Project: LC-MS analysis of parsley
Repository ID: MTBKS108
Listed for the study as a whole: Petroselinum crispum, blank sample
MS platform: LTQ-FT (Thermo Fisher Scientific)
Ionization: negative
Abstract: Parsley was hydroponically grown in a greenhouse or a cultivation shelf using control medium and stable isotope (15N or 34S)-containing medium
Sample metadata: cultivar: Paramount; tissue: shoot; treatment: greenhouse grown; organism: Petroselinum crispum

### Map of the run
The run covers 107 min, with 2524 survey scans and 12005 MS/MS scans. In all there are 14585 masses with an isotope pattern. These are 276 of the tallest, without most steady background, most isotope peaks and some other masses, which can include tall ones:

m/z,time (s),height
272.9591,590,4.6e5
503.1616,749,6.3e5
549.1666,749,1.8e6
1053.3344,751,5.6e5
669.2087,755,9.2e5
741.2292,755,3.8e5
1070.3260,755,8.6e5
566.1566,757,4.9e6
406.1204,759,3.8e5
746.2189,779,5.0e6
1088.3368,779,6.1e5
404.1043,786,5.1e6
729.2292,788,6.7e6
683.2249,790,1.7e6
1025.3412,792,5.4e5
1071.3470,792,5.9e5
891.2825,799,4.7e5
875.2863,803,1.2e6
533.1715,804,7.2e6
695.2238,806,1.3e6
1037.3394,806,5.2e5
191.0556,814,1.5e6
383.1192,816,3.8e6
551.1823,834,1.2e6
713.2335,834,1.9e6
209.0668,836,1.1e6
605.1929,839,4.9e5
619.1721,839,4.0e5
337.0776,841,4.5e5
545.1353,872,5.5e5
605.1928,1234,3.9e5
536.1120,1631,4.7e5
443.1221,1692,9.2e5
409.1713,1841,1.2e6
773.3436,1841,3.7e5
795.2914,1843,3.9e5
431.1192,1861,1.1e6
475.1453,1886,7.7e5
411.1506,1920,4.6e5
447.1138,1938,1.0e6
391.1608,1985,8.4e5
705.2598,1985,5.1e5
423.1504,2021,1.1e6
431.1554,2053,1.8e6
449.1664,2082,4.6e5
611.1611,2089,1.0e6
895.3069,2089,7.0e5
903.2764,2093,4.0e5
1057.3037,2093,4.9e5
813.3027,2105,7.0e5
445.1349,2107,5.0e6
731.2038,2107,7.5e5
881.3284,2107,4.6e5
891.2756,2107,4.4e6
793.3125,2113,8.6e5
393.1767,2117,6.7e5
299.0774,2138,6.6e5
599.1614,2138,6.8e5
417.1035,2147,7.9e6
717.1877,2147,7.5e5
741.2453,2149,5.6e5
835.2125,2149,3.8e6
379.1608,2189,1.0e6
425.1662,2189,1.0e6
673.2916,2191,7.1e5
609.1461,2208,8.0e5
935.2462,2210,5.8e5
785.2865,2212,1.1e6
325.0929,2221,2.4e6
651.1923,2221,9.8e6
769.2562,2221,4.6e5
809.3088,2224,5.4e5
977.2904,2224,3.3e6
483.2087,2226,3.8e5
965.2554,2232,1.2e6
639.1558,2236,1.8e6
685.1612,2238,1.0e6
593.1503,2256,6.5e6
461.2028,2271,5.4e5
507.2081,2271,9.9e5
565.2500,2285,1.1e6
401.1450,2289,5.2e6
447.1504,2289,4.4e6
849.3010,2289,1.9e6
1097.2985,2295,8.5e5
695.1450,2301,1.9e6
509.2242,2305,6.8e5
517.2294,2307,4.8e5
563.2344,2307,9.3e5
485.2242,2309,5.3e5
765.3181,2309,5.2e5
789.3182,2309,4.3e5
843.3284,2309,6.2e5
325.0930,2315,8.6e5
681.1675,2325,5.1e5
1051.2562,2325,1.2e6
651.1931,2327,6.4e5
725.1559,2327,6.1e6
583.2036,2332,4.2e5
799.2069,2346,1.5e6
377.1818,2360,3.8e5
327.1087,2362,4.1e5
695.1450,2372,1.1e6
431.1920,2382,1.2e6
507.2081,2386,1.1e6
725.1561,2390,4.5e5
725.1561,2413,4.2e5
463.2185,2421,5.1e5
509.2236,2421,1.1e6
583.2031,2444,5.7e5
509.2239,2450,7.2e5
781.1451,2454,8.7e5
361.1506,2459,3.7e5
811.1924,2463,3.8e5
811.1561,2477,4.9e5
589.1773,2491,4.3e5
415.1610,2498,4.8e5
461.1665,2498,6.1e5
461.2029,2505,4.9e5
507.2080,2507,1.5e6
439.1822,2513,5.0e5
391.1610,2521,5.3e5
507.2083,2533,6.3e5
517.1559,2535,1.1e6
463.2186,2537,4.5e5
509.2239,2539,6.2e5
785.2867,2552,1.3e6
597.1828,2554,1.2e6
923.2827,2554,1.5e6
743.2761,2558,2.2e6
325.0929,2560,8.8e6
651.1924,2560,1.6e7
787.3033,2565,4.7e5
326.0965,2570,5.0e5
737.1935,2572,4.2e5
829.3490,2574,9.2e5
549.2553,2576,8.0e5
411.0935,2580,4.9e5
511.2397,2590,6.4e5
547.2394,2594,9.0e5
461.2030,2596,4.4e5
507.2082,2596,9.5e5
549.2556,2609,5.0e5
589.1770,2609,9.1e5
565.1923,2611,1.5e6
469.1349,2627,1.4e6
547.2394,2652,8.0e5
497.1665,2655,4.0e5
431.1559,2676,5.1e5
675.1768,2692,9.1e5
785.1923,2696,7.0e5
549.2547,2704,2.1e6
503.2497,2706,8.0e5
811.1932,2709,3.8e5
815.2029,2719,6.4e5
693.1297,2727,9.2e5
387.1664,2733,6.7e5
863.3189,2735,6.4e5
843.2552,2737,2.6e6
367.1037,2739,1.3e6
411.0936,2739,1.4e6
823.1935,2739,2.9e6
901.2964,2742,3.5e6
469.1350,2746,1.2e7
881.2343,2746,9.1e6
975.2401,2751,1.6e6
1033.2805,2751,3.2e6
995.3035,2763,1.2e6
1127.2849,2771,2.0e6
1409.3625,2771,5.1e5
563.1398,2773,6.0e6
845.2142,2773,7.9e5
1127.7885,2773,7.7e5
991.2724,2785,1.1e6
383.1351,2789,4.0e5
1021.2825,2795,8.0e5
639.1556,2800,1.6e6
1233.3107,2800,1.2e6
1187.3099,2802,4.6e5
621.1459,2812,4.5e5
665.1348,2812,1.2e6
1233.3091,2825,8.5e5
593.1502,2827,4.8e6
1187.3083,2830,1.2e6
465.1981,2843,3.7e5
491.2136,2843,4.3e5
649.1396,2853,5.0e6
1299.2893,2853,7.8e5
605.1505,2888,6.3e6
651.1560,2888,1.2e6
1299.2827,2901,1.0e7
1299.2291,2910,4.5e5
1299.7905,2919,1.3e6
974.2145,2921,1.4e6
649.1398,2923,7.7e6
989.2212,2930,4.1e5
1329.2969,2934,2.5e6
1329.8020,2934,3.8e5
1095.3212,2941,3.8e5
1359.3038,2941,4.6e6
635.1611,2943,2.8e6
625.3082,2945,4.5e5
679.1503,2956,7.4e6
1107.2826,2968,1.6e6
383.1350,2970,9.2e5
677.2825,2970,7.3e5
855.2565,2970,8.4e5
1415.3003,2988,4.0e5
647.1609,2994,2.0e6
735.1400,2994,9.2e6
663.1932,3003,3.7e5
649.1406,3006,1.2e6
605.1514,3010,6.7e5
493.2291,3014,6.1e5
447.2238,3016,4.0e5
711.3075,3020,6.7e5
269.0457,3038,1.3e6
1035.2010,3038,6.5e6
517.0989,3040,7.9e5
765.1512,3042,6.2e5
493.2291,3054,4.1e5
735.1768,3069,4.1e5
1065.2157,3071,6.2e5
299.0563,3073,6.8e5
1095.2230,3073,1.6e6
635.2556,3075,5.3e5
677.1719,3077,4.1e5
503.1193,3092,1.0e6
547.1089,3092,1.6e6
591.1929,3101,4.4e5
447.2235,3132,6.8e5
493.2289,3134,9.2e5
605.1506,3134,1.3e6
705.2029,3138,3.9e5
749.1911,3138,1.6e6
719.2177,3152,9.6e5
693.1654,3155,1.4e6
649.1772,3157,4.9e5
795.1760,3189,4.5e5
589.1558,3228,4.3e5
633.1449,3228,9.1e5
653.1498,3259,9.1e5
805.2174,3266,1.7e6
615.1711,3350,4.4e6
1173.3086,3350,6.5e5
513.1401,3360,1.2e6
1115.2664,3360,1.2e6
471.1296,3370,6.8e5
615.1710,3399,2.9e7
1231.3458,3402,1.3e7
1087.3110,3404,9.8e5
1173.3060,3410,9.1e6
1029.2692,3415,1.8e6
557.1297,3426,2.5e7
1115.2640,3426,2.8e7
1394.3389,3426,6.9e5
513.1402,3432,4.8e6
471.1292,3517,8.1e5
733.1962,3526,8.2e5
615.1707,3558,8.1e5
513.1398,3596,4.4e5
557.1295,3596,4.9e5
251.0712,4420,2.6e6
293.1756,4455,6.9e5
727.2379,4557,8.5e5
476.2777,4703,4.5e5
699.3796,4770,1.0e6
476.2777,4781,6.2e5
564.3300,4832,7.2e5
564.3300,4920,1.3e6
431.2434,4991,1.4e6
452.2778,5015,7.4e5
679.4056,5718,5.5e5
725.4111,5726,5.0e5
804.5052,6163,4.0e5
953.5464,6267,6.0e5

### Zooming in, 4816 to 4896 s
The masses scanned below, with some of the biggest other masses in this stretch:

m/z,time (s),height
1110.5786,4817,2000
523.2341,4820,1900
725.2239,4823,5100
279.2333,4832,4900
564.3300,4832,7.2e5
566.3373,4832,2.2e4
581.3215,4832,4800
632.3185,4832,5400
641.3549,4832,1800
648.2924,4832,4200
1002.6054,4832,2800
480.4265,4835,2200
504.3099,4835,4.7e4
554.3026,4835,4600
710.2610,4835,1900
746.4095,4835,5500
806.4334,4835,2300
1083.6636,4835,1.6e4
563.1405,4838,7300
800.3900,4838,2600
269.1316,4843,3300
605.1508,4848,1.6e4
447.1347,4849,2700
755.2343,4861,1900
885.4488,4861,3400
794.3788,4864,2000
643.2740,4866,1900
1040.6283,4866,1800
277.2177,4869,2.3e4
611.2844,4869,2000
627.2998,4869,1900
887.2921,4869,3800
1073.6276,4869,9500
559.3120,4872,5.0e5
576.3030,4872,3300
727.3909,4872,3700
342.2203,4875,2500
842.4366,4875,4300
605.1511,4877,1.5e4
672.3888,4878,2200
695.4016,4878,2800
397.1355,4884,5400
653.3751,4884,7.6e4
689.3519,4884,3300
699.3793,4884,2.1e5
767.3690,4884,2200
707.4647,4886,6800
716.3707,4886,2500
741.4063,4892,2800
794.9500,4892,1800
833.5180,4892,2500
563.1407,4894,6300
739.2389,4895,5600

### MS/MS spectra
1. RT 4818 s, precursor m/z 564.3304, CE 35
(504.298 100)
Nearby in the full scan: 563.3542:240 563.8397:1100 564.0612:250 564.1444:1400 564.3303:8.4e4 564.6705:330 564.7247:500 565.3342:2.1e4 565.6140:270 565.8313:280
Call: Best ion formula, uncertain: C27H51NO9P-. This scan alone may not settle the call. Some main peaks are unassigned, so the spectrum may be mixed.

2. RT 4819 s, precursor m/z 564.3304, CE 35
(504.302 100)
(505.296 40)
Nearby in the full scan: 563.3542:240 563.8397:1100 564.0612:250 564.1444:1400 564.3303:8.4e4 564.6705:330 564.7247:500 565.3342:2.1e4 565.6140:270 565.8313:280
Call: Best ion formula, uncertain: C27H51NO9P-. Some main peaks are unassigned, so the spectrum may be mixed.

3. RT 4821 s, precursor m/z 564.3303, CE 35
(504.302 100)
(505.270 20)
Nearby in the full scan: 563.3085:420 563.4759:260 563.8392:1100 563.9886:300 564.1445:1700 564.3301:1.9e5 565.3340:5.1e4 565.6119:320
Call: Best ion formula, uncertain: C27H51NO9P-. This scan alone may not settle the call. Some main peaks are unassigned, so the spectrum may be mixed.

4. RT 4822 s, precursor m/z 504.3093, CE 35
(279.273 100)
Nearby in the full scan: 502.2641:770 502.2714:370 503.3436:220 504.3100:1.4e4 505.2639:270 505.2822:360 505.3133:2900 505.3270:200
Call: Best ion formula, uncertain: C25H47NO7P-. This scan alone may not settle the call.

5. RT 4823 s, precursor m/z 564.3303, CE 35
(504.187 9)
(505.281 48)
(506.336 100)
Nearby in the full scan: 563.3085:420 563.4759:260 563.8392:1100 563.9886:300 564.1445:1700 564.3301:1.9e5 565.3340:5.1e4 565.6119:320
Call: Best ion formula, uncertain: C27H51NO9P-. This scan alone may not settle the call.

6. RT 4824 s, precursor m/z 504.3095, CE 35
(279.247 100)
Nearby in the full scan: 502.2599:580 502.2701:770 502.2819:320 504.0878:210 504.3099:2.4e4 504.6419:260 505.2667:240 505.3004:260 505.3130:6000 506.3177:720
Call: Best ion formula, uncertain: C25H47NO7P-.

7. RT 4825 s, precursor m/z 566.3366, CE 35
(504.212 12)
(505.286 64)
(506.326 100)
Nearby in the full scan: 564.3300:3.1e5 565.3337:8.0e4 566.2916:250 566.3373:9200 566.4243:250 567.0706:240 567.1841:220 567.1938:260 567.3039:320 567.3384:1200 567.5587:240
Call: Best ion formula, uncertain: C27H51NO9P-. What was isolated is the M+2 isotope of that ion.

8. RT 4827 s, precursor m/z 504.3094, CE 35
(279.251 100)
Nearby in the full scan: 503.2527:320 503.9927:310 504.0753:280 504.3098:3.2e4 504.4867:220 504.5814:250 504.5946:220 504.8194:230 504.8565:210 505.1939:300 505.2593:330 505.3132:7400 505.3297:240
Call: Best ion formula, uncertain: C25H47NO7P-. This scan alone may not settle the call.

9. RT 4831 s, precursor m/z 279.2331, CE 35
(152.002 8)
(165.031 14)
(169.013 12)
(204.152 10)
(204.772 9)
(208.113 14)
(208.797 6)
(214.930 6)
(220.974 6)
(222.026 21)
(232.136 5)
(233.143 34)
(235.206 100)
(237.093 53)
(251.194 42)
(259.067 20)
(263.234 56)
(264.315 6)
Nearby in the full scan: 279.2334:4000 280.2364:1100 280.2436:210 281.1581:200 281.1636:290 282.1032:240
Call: Best ion formula, uncertain: C18H31O2-. Some main peaks are unassigned, so the spectrum may be mixed.

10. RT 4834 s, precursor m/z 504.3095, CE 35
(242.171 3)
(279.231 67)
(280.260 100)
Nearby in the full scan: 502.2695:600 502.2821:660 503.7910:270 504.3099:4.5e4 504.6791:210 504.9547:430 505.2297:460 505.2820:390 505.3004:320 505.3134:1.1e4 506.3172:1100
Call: Best ion formula, uncertain: C25H47NO7P-. This scan alone may not settle the call.

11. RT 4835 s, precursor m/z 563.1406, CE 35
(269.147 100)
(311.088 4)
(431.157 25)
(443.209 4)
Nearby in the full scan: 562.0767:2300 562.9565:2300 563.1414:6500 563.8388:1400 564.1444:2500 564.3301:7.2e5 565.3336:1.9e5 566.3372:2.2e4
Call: Best ion formula, uncertain: C26H27O14-. This scan alone may not settle the call. Some main peaks are unassigned, so the spectrum may be mixed. The spectrum may be mixed.

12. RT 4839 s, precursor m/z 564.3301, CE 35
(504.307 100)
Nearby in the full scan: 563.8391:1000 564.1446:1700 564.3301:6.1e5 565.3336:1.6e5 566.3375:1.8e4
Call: Best ion formula, uncertain: C27H51NO9P-. This scan alone may not settle the call.
Peak assignments:
- 504.307 = C25H47NO7P- (loss of C2H4O2)

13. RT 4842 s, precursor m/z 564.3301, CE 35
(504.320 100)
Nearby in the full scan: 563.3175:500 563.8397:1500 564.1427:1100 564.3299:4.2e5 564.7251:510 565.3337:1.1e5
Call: Best ion formula, uncertain: C27H51NO9P-. This scan alone may not settle the call.

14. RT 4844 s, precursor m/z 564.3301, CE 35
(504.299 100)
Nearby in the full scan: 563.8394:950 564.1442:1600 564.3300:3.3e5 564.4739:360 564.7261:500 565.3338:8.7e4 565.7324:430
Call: Best ion formula, uncertain: C27H51NO9P-. This scan alone may not settle the call. Some main peaks are unassigned, so the spectrum may be mixed.

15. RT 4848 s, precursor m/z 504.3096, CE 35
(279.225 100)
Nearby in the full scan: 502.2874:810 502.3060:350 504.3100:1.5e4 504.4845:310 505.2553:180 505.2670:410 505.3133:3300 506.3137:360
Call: Best ion formula, uncertain: C25H47NO7P-. This ion alone may not settle the call.

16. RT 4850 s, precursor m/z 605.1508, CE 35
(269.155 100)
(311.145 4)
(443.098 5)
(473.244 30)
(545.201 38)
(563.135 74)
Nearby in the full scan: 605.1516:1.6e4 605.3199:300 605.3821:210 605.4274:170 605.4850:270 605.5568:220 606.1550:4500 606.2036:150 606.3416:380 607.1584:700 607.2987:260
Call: Best ion formula, uncertain: C28H29O15-. This scan alone may not settle the call. Some main peaks are unassigned, so the spectrum may be mixed.

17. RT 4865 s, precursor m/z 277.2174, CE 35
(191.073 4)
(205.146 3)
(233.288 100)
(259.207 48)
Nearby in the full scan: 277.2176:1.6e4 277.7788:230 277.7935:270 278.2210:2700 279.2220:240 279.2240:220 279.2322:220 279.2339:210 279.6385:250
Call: Ion formula C18H29O2-; adduct and structure open. Some main peaks are unassigned, so the spectrum may be mixed.

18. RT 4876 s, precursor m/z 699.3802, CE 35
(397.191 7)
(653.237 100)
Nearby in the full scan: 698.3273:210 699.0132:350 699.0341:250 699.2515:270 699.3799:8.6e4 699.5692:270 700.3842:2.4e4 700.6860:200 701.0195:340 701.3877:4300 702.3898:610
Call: Best ion formula, uncertain: C32H59O16-. This ion alone may not settle the call. Some main peaks are unassigned, so the spectrum may be mixed.

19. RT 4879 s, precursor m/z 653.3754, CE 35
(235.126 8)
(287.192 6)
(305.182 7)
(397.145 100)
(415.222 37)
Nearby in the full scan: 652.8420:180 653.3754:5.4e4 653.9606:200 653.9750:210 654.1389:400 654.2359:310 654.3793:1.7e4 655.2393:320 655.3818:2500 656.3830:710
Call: Elutes with scan 18, and the two masses fit one molecule, C31H58O14, as [M+HCOO]- there and [M-H]- here. That would make the ion C31H57O14-.

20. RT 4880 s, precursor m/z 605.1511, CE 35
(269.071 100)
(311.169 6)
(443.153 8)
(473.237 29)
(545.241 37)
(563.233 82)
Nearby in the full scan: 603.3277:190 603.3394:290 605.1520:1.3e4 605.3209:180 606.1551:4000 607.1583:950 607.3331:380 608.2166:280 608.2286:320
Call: Best ion formula, uncertain: C28H29O15-. This scan alone may not settle the call. Some main peaks are unassigned, so the spectrum may be mixed.

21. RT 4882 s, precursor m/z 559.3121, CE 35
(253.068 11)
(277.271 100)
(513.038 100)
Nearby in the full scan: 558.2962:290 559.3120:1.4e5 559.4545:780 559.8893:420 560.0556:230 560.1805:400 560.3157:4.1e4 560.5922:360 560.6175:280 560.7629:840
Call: Best ion formula, uncertain: C28H47O11-. This scan alone may not settle the call. Some main peaks are unassigned, so the spectrum may be mixed.

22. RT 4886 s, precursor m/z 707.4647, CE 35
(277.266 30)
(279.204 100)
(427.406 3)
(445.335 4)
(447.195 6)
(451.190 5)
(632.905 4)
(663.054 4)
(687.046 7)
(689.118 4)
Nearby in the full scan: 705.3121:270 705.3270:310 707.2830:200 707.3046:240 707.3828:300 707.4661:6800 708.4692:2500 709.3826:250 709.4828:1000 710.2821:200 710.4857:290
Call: Best ion formula, uncertain: C40H68O8P-. This scan alone may not settle the call. Some main peaks are unassigned, so the spectrum may be mixed.

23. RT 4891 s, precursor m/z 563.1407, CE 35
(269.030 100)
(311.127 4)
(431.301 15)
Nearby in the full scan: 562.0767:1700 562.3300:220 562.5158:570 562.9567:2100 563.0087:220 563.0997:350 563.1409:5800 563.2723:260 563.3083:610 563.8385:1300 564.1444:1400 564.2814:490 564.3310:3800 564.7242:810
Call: Best ion formula, uncertain: C26H27O14-.
Peak assignments:
- 269.030 = C11H9O8-

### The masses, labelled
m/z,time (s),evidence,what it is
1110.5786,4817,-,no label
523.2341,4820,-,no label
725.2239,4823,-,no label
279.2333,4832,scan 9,tentatively C18H31O2- (the spectrum may be mixed)
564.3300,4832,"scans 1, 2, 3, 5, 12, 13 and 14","tentatively C27H51NO9P- (the spectrum may be mixed), which with 554.3026, 581.3215 and 632.3185 fits [M+HCOO]- of C26H50NO7P"
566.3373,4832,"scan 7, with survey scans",probably an isotope peak of 564.3300
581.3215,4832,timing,probably [M+NO3]- of the molecule that gives 564.3300 (tentatively C26H50NO7P)
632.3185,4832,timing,probably [M+HCOO+HCOONa]- of the molecule that gives 564.3300 (tentatively C26H50NO7P)
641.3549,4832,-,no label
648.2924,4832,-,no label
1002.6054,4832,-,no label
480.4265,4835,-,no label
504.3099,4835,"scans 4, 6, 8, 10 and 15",tentatively C25H47NO7P-
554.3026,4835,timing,probably [M+Cl]- of the molecule that gives 564.3300 (tentatively C26H50NO7P)
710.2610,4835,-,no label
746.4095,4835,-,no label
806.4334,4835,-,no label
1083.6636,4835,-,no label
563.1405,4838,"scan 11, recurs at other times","tentatively C26H27O14- (the spectrum may be mixed) (perhaps background, or a peak's tail)"
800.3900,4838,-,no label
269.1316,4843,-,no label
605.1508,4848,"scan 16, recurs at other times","tentatively C28H29O15- (the spectrum may be mixed) (perhaps background, or a peak's tail)"
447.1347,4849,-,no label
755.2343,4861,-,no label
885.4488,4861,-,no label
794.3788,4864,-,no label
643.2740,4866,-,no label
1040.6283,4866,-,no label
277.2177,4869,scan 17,probably C18H29O2- (the spectrum may be mixed)
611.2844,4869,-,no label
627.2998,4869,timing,probably [M+HCOO+HCOONa]- of the molecule that gives 559.3120 (tentatively C27H46O9)
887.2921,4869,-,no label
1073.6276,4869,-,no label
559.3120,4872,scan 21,"tentatively C28H47O11- (the spectrum may be mixed), which with 576.3030 and 627.2998 fits [M+HCOO]- of C27H46O9"
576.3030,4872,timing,probably [M+NO3]- of the molecule that gives 559.3120 (tentatively C27H46O9)
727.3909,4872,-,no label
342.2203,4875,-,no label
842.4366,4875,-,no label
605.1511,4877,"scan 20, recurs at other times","tentatively C28H29O15- (the spectrum may be mixed) (perhaps background, or a peak's tail)"
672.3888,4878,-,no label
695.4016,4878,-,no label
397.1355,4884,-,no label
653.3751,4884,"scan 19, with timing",probably [M-H]- of the molecule that gives 699.3793 (tentatively C31H58O14)
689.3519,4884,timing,probably [M+Cl]- of the molecule that gives 699.3793 (tentatively C31H58O14)
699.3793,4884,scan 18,"tentatively C32H59O16- (the spectrum may be mixed), which with 653.3751, 689.3519, 716.3707 and 767.3690 fits [M+HCOO]- of C31H58O14"
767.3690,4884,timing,probably [M+HCOO+HCOONa]- of the molecule that gives 699.3793 (tentatively C31H58O14)
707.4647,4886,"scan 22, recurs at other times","tentatively C40H68O8P- (the spectrum may be mixed) (perhaps background, or a peak's tail)"
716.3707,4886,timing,probably [M+NO3]- of the molecule that gives 699.3793 (tentatively C31H58O14)
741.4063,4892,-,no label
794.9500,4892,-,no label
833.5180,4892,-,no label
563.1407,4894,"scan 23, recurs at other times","tentatively C26H27O14- (perhaps background, or a peak's tail)"
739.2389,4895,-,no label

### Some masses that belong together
- At 4832 s, 4 masses probably come from one molecule, C26H50NO7P: 564.3300 [M+HCOO]-, 554.3026 [M+Cl]-, 581.3215 [M+NO3]- and 632.3185 [M+HCOO+HCOONa]-.
- At 4872 s, 3 masses probably come from one molecule, C27H46O9: 559.3120 [M+HCOO]-, 576.3030 [M+NO3]- and 627.2998 [M+HCOO+HCOONa]-.
- At 4884 s, 5 masses probably come from one molecule, C31H58O14: 699.3793 [M+HCOO]-, 653.3751 [M-H]-, 689.3519 [M+Cl]-, 716.3707 [M+NO3]- and 767.3690 [M+HCOO+HCOONa]-.